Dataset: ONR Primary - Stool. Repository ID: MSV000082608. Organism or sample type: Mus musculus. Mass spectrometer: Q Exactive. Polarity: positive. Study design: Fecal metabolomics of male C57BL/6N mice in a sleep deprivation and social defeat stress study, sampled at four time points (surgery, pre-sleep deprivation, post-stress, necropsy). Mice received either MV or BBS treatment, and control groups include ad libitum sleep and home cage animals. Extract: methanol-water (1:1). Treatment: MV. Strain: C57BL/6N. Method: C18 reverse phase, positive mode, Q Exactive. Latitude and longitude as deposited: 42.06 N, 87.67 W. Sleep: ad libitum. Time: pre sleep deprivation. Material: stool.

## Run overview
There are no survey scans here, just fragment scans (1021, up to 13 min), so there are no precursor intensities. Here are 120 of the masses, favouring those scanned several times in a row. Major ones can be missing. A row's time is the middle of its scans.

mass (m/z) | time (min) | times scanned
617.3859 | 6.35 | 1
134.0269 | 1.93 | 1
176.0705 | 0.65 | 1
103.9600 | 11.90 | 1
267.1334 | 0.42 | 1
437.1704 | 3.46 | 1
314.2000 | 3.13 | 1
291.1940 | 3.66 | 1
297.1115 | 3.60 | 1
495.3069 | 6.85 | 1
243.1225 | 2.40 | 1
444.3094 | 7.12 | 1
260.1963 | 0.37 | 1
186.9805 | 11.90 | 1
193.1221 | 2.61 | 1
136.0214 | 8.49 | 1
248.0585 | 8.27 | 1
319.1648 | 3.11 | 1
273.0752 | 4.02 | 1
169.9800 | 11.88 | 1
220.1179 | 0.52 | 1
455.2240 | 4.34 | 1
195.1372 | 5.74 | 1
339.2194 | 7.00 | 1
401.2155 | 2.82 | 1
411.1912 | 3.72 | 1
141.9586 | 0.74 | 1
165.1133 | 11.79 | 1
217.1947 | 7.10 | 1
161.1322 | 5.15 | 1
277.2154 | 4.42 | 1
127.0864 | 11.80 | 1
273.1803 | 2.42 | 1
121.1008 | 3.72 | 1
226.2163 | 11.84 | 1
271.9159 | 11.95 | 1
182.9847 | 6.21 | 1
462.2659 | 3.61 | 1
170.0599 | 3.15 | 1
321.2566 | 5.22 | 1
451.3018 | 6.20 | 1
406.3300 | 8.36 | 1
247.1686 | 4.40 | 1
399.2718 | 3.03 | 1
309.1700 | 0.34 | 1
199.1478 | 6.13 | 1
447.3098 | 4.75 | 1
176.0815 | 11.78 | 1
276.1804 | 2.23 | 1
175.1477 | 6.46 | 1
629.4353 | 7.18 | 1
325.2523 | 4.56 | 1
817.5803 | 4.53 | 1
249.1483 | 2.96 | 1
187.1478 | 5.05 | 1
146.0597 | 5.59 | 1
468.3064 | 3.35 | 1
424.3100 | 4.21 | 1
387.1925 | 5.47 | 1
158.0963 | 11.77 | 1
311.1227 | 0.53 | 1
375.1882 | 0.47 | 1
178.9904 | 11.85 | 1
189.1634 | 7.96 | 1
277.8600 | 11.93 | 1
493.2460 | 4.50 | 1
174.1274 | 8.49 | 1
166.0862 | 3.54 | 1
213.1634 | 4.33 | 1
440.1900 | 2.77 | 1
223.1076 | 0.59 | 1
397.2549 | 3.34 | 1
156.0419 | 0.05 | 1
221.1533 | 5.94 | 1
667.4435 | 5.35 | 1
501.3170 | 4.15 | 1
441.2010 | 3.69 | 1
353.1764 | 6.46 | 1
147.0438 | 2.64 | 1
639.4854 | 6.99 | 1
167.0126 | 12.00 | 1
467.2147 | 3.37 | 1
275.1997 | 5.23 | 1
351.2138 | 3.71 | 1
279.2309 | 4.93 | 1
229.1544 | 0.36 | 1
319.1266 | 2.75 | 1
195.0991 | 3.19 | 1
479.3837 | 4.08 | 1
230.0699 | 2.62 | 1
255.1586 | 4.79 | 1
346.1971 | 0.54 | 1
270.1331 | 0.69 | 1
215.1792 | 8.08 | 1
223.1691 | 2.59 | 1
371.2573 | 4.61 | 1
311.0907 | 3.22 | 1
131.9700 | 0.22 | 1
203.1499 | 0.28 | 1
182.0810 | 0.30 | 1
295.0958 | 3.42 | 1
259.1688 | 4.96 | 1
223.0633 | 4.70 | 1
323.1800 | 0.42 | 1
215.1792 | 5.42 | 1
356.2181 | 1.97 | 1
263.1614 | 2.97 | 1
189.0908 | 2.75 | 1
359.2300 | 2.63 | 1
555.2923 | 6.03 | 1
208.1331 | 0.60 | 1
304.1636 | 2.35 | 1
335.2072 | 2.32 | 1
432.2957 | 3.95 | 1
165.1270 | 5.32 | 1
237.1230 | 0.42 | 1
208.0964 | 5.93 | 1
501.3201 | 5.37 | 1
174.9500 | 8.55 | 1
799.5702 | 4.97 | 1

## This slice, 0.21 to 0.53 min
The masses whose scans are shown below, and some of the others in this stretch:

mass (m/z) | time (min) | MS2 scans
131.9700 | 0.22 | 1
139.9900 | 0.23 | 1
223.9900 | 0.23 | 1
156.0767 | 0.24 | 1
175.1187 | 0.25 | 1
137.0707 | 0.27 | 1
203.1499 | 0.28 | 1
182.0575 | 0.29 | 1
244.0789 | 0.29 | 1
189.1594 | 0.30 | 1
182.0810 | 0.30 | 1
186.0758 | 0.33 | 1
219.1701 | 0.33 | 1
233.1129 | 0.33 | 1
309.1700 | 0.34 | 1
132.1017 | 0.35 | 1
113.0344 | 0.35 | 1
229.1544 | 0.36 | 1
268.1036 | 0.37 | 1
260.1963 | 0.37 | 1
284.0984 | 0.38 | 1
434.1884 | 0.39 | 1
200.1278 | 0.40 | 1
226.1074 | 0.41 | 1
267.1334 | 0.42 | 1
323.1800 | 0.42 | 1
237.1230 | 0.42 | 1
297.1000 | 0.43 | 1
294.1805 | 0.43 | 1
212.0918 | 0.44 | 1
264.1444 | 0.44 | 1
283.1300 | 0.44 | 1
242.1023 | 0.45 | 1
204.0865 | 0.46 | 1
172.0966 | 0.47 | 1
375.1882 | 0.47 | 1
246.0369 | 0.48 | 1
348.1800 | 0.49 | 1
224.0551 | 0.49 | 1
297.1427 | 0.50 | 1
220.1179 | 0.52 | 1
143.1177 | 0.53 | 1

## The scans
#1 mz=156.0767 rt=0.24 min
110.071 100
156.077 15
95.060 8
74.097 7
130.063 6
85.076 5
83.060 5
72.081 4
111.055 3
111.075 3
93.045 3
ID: Level 2: histidine | C6H9N3O2 | [M+H]+ | NC(Cc1cnc[nH]1)C(=O)O.
Peaks: 83.060: C4H7N2+ (piece *Cc1cnc[nH]1); 93.045: C5H5N2+; 95.060: C5H7N2+; 110.071: C5H8N3+ histidine immonium; 156.077: C6H10N3O2+ precursor

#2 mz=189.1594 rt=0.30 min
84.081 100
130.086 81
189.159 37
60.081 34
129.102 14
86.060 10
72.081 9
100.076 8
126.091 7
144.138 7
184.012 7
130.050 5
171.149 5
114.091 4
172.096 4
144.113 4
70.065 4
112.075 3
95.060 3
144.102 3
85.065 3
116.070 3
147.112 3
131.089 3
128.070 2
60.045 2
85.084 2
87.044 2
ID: Level 3: C9H20N2O2 | [M+H]+ | Nepsilon,nepsilon,nepsilon-trimethyllysine or isomer | C(CCCC(N)C(=O)[O-])[N+](C)(C)C.
Peaks: 60.081: C3H10N+; 84.081: C5H10N+; 130.086: C6H12NO2+; 144.138: C8H18NO+; 189.159: C9H21N2O2+ precursor

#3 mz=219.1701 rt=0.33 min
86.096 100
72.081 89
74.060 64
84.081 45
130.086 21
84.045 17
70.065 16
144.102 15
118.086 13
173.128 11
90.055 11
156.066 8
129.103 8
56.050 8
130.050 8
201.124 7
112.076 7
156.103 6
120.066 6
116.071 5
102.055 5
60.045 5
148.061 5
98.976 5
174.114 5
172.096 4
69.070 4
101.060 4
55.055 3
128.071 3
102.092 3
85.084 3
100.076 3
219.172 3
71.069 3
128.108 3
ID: Composition C10H23N2O3+; not identified further. Likely class: Carboxylic acids and derivatives.
Peaks: 56.050: C3H6N+; 60.045: C2H6NO+; 70.065: C4H8N+; 72.081: C4H10N+; 74.060: C3H8NO+; 84.045: C4H6NO+; 84.081: C5H10N+; 86.096: C5H12N+; 90.055: C3H8NO2+; 102.055: C4H8NO2+; 112.076: C6H10NO+; 116.071: C5H10NO2+; 118.086: C5H12NO2+; 120.066: C4H10NO3+; 129.103: C6H13N2O+; 130.086: C6H12NO2+; 144.102: C7H14NO2+; 156.103: C8H14NO2+; 173.128: C8H17N2O2+; 219.172: C10H23N2O3+ precursor

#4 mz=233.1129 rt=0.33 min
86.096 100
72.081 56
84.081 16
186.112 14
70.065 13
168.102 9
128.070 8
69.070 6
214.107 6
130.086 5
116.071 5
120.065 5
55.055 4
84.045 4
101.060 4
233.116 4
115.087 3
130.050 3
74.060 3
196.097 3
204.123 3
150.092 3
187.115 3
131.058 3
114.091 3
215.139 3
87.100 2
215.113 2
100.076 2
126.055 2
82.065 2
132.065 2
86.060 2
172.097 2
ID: Ion C9H17N2O5+, likely [M+H]+ of C9H16N2O5; structure open. Likely class: Carboxylic acids and derivatives.
Peaks: 69.070: C5H9+; 70.065: C4H8N+; 72.081: C4H10N+; 84.081: C5H10N+; 86.096: C5H12N+; 116.071: C5H10NO2+; 120.065: C4H10NO3+; 128.070: C6H10NO2+; 130.086: C6H12NO2+

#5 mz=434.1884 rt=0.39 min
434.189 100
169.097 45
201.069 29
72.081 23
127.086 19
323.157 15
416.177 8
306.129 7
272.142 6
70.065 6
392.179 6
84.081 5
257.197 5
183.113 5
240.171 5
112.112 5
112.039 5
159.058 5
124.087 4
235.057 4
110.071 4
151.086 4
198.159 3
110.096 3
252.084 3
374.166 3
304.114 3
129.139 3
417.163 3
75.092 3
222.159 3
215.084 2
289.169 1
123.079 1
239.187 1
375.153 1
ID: Ion C17H32N5O4S2+, likely [M+H]+ of C17H31N5O4S2; structure open. Likely class: Carboxylic acids and derivatives.
Peaks: 70.065: C4H8N+; 72.081: C4H10N+; 75.092: C3H11N2+; 84.081: C5H10N+; 110.071: C5H8N3+; 110.096: C7H12N+; 112.039: C5H6NO2+; 112.112: C7H14N+; 124.087: C6H10N3+; 127.086: C6H11N2O+; 129.139: C7H17N2+; 151.086: C8H11N2O+; 159.058: C6H11N2OS+; 169.097: C8H13N2O2+; 183.113: C9H15N2O2+; 198.159: C10H20N3O+; 222.159: C12H20N3O+; 240.171: C12H22N3O2+; 257.197: C12H25N4O2+; 272.142: C12H22N3O2S+; 304.114: C12H22N3O2S2+; 306.129: C12H24N3O2S2+; 323.157: C12H27N4O2S2+; 374.166: C15H28N5O2S2+; 392.179: C15H30N5O3S2+; 416.177: C17H30N5O3S2+; 417.163: C17H29N4O4S2+; 434.189: C17H32N5O4S2+ precursor

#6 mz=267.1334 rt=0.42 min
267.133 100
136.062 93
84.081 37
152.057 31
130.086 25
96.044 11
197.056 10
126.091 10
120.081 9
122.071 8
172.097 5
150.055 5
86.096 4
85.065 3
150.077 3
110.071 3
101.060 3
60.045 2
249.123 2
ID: Composition C13H19N2O4+; not identified further. This ion alone may not settle the call.

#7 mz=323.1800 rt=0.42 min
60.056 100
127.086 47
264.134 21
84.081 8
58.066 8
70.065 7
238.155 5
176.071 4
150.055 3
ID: Best ion formula, uncertain: C14H23N6O3+.
Peaks: 58.066: C3H8N+; 70.065: C4H8N+; 84.081: C5H10N+; 127.086: C6H11N2O+; 238.155: C12H20N3O2+; 264.134: C13H18N3O3+

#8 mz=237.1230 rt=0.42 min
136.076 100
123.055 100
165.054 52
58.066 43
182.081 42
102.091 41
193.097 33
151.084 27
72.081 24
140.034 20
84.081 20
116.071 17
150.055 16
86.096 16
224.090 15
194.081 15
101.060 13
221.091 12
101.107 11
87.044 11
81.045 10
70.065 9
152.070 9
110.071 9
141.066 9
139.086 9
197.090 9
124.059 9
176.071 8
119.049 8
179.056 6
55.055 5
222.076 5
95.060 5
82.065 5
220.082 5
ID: Best ion formula, uncertain: C12H17N2O3+.
Peaks: 55.055: C4H7+; 58.066: C3H8N+; 70.065: C4H8N+; 72.081: C4H10N+; 81.045: C4H5N2+; 82.065: C5H8N+; 84.081: C5H10N+; 86.096: C5H12N+; 87.044: C4H7O2+; 95.060: C5H7N2+; 101.060: C5H9O2+; 101.107: C5H13N2+; 102.091: C5H12NO+; 116.071: C5H10NO2+; 119.049: C8H7O+; 123.055: C6H7N2O+; 136.076: C8H10NO+; 139.086: C7H11N2O+; 140.034: C6H6NO3+; 141.066: C6H9N2O2+; 150.055: C8H8NO2+; 152.070: C8H10NO2+; 165.054: C9H9O3+; 176.071: C10H10NO2+; 182.081: C9H12NO3+; 193.097: C10H13N2O2+; 194.081: C10H12NO3+; 221.091: C11H13N2O3+

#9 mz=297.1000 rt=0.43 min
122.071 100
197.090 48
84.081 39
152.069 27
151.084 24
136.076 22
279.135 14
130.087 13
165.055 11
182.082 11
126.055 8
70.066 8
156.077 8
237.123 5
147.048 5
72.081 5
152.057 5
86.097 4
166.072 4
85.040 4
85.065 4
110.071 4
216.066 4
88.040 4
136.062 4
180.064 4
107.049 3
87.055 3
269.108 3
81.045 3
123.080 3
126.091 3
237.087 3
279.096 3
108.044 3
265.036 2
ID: Small ions: 136.076 C8H10NO+, 130.087 C6H12NO2+, 126.055 C6H8NO2+, 122.071 C6H8N3+, 84.081 C5H10N+, 70.066 C4H8N+.

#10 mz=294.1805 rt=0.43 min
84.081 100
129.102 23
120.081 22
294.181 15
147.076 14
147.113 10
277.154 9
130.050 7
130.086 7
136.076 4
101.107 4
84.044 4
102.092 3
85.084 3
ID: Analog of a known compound (NCCCCC(NC(=O)Cc1ccccc1)C(=O)O); mass difference +29.0265, +CH3N. That gives C15H23N3O3 ([M+H]+). The link is tentative.
Peaks: 84.081: C5H10N+; 101.107: C5H13N2+; 102.092: C5H12NO+; 120.081: C8H10N+; 129.102: C6H13N2O+; 130.086: C6H12NO2+; 136.076: C8H10NO+; 147.113: C6H15N2O2+; 277.154: C15H21N2O3+; 294.181: C15H24N3O3+ precursor

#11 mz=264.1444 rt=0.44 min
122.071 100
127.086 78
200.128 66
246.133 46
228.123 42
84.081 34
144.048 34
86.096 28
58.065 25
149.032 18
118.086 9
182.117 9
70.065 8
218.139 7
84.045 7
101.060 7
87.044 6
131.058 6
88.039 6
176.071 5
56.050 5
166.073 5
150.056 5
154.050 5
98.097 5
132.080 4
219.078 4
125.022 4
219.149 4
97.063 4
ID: Best ion formula, uncertain: C11H22NO6+.
Peaks: 56.050: C3H6N+; 58.065: C3H8N+; 70.065: C4H8N+; 84.045: C4H6NO+; 84.081: C5H10N+; 86.096: C5H12N+; 87.044: C4H7O2+; 88.039: C3H6NO2+; 98.097: C6H12N+; 101.060: C5H9O2+; 118.086: C5H12NO2+; 125.022: C6H5O3+; 132.080: C9H10N+; 176.071: C10H10NO2+; 182.117: C10H16NO2+; 200.128: C10H18NO3+; 218.139: C10H20NO4+; 228.123: C11H18NO4+; 246.133: C11H20NO5+
Ranked candidates for C11H21NO6 [M+H]+: CC(C)CC(NCC(=O)C(O)C(O)CO)C(=O)O: 32%; not listed: 68%

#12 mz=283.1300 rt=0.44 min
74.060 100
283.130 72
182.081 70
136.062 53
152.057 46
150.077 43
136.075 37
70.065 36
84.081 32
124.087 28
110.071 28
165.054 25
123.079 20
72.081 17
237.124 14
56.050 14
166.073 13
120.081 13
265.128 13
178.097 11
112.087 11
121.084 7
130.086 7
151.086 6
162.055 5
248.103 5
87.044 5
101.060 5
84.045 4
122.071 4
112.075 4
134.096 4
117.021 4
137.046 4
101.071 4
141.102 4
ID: Mass differences fit CH2O2 to 237.124. Small ions: 136.062 C5H6N5+, 130.086 C6H12NO2+, 124.087 C6H10N3+, 120.081 C8H10N+, 112.087 C5H10N3+, 84.081 C5H10N+, 74.060 C3H8NO+, 72.081 C4H10N+, 70.065 C4H8N+, 56.050 C3H6N+.

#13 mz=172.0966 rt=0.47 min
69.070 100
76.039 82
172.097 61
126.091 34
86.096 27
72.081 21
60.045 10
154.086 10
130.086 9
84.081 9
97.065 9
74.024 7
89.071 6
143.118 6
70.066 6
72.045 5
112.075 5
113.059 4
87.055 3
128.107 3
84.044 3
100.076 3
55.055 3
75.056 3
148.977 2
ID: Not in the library, but it fragments like 3,4,5,6-Tetrahydrohippuric acid (O=C(O)C=NC(=O)C1CCCCC1) offset by -12.0000 = -C. That gives C8H13NO3 ([M+H]+). The formula is firmer than the structure.
Peaks: 55.055: C4H7+; 69.070: C5H9+; 70.066: C4H8N+; 72.081: C4H10N+; 74.024: C2H4NO2+; 76.039: C2H6NO2+; 84.081: C5H10N+; 97.065: C6H9O+; 112.075: C6H10NO+; 126.091: C7H12NO+; 130.086: C6H12NO2+; 154.086: C8H12NO2+; 172.097: C8H14NO3+ precursor

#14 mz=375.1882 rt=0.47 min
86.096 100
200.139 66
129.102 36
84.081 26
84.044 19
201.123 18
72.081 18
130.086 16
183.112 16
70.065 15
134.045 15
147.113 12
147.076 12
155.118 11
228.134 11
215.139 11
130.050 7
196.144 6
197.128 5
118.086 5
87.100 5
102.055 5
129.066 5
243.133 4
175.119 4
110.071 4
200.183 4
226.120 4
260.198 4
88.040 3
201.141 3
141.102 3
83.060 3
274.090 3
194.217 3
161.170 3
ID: [M+H]+ of C15H26N4O7; a weak lead is Asp-Leu-Gln, CC(C)CC(NC(=O)C(N)CC(=O)O)C(=O)NC(CCC(N)=O)C(=O)O or something close to it.
Peaks: 70.065: C4H8N+; 72.081: C4H10N+; 84.044: C4H6NO+; 84.081: C5H10N+; 86.096: C5H12N+; 102.055: C4H8NO2+; 118.086: C5H12NO2+; 129.066: C5H9N2O2+; 129.102: C6H13N2O+; 130.050: C5H8NO3+; 130.086: C6H12NO2+; 134.045: C4H8NO4+; 147.076: C5H11N2O3+; 147.113: C6H15N2O2+; 155.118: C8H15N2O+; 175.119: C6H15N4O2+; 183.112: C9H15N2O2+; 196.144: C10H18N3O+; 197.128: C10H17N2O2+; 200.139: C9H18N3O2+; 201.123: C9H17N2O3+; 215.139: C10H19N2O3+; 228.134: C10H18N3O3+; 243.133: C11H19N2O4+

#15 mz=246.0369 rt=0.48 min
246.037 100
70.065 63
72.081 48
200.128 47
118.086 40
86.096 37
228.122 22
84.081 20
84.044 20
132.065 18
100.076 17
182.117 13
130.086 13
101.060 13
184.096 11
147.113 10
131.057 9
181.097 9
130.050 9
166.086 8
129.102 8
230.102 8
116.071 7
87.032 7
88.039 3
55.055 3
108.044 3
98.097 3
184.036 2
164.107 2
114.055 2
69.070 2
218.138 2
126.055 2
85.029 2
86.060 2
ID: Small ions: 132.065 C5H10NO3+, 88.039 C3H6NO2+, 84.044 C4H6NO+.

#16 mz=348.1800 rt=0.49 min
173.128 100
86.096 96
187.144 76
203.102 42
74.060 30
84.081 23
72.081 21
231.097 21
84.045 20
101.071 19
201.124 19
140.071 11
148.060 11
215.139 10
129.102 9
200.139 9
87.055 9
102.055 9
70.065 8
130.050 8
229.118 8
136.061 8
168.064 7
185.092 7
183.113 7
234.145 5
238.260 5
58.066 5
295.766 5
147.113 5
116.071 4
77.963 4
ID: Small ions: 173.128 C8H17N2O2+, 140.071 C7H10NO2+, 130.050 C5H8NO3+, 129.102 C6H13N2O+, 102.055 C4H8NO2+, 101.071 C4H9N2O+, 87.055 C3H7N2O+, 86.096 C5H12N+, 84.081 C5H10N+, 84.045 C4H6NO+, 74.060 C3H8NO+, 72.081 C4H10N+, 70.065 C4H8N+.

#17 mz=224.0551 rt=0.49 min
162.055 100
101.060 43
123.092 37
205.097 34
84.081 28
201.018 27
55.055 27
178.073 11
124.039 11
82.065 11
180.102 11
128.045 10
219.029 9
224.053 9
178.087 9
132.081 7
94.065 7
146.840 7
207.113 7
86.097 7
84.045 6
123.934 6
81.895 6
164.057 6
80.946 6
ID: Best ion formula, uncertain: C10H10NO5+. The call may need more than this one scan.

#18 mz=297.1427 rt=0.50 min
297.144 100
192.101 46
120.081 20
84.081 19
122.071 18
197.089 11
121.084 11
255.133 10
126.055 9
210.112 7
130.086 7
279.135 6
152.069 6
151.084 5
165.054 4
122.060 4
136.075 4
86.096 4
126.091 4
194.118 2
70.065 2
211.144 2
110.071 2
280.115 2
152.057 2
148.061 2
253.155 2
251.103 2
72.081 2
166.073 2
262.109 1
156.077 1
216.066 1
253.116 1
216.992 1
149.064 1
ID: Ion C14H21N2O5+, likely [M+H]+ of C14H20N2O5; structure open. Likely class: Carboxylic acids and derivatives. This scan alone may not settle the call.
Peaks: 70.065: C4H8N+; 84.081: C5H10N+; 86.096: C5H12N+; 120.081: C8H10N+; 122.060: C7H8NO+; 126.055: C6H8NO2+; 126.091: C7H12NO+; 130.086: C6H12NO2+; 136.075: C8H10NO+; 165.054: C9H9O3+; 192.101: C11H14NO2+; 194.118: C11H16NO2+; 210.112: C11H16NO3+; 211.144: C11H19N2O2+; 255.133: C12H19N2O4+; 279.135: C14H19N2O4+; 297.144: C14H21N2O5+ precursor
Ranked candidates for C14H20N2O5 [M+H]+: CC(=O)NC(CCCCn1cc(O)c(=O)cc1C)C(=O)O (in silico): 5%; CC(=O)NC(CCCCn1ccc(=O)c(O)c1C)C(=O)O (in silico): 4%; CC(=O)NC(CCCCNCC(=O)c1ccco1)C(=O)O (in silico): 3%; not listed: 88%

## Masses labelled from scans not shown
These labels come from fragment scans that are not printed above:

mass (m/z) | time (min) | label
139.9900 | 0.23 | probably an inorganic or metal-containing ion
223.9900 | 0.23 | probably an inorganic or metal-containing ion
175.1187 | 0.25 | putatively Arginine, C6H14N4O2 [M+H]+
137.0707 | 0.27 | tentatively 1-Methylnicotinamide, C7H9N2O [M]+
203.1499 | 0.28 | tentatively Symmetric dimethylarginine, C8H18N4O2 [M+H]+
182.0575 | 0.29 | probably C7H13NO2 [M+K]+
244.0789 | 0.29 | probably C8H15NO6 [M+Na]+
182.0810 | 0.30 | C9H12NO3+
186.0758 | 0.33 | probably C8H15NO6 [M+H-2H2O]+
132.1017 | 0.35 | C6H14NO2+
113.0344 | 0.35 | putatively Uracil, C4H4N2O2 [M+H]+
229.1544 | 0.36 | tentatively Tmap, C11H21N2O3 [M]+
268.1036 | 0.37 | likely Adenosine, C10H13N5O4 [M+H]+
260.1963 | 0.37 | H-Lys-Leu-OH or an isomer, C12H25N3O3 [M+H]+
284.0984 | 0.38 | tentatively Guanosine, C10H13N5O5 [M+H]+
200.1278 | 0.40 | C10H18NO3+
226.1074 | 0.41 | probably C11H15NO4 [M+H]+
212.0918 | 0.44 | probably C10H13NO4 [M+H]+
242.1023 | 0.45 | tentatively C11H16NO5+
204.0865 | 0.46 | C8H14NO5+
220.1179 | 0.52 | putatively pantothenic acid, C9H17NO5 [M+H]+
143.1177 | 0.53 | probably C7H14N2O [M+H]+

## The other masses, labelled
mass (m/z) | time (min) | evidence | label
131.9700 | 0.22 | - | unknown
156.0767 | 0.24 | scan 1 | putatively histidine, C6H9N3O2 [M+H]+
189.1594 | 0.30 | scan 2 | tentatively Nepsilon,nepsilon,nepsilon-trimethyllysine or an isomer, C9H20N2O2 [M+H]+
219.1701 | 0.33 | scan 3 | C10H23N2O3+
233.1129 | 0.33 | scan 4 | probably C9H16N2O5 [M+H]+
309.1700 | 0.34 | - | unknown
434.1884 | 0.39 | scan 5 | probably C17H31N5O4S2 [M+H]+
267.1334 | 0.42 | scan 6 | probably C13H19N2O4+
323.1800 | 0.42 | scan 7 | tentatively C14H23N6O3+
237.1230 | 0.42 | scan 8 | tentatively C12H17N2O3+
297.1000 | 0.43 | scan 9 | unknown
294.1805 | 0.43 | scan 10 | probably C15H23N3O3 [M+H]+
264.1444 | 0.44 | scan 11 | tentatively C11H22NO6+
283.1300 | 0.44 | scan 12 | unknown
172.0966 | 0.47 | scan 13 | probably C8H13NO3 [M+H]+
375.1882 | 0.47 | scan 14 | tentatively Asp-Leu-Gln or an isomer, C15H26N4O7 [M+H]+
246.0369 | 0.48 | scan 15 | unknown
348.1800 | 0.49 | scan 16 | unknown
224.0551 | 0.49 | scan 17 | tentatively C10H10NO5+
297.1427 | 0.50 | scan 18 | probably C14H20N2O5 [M+H]+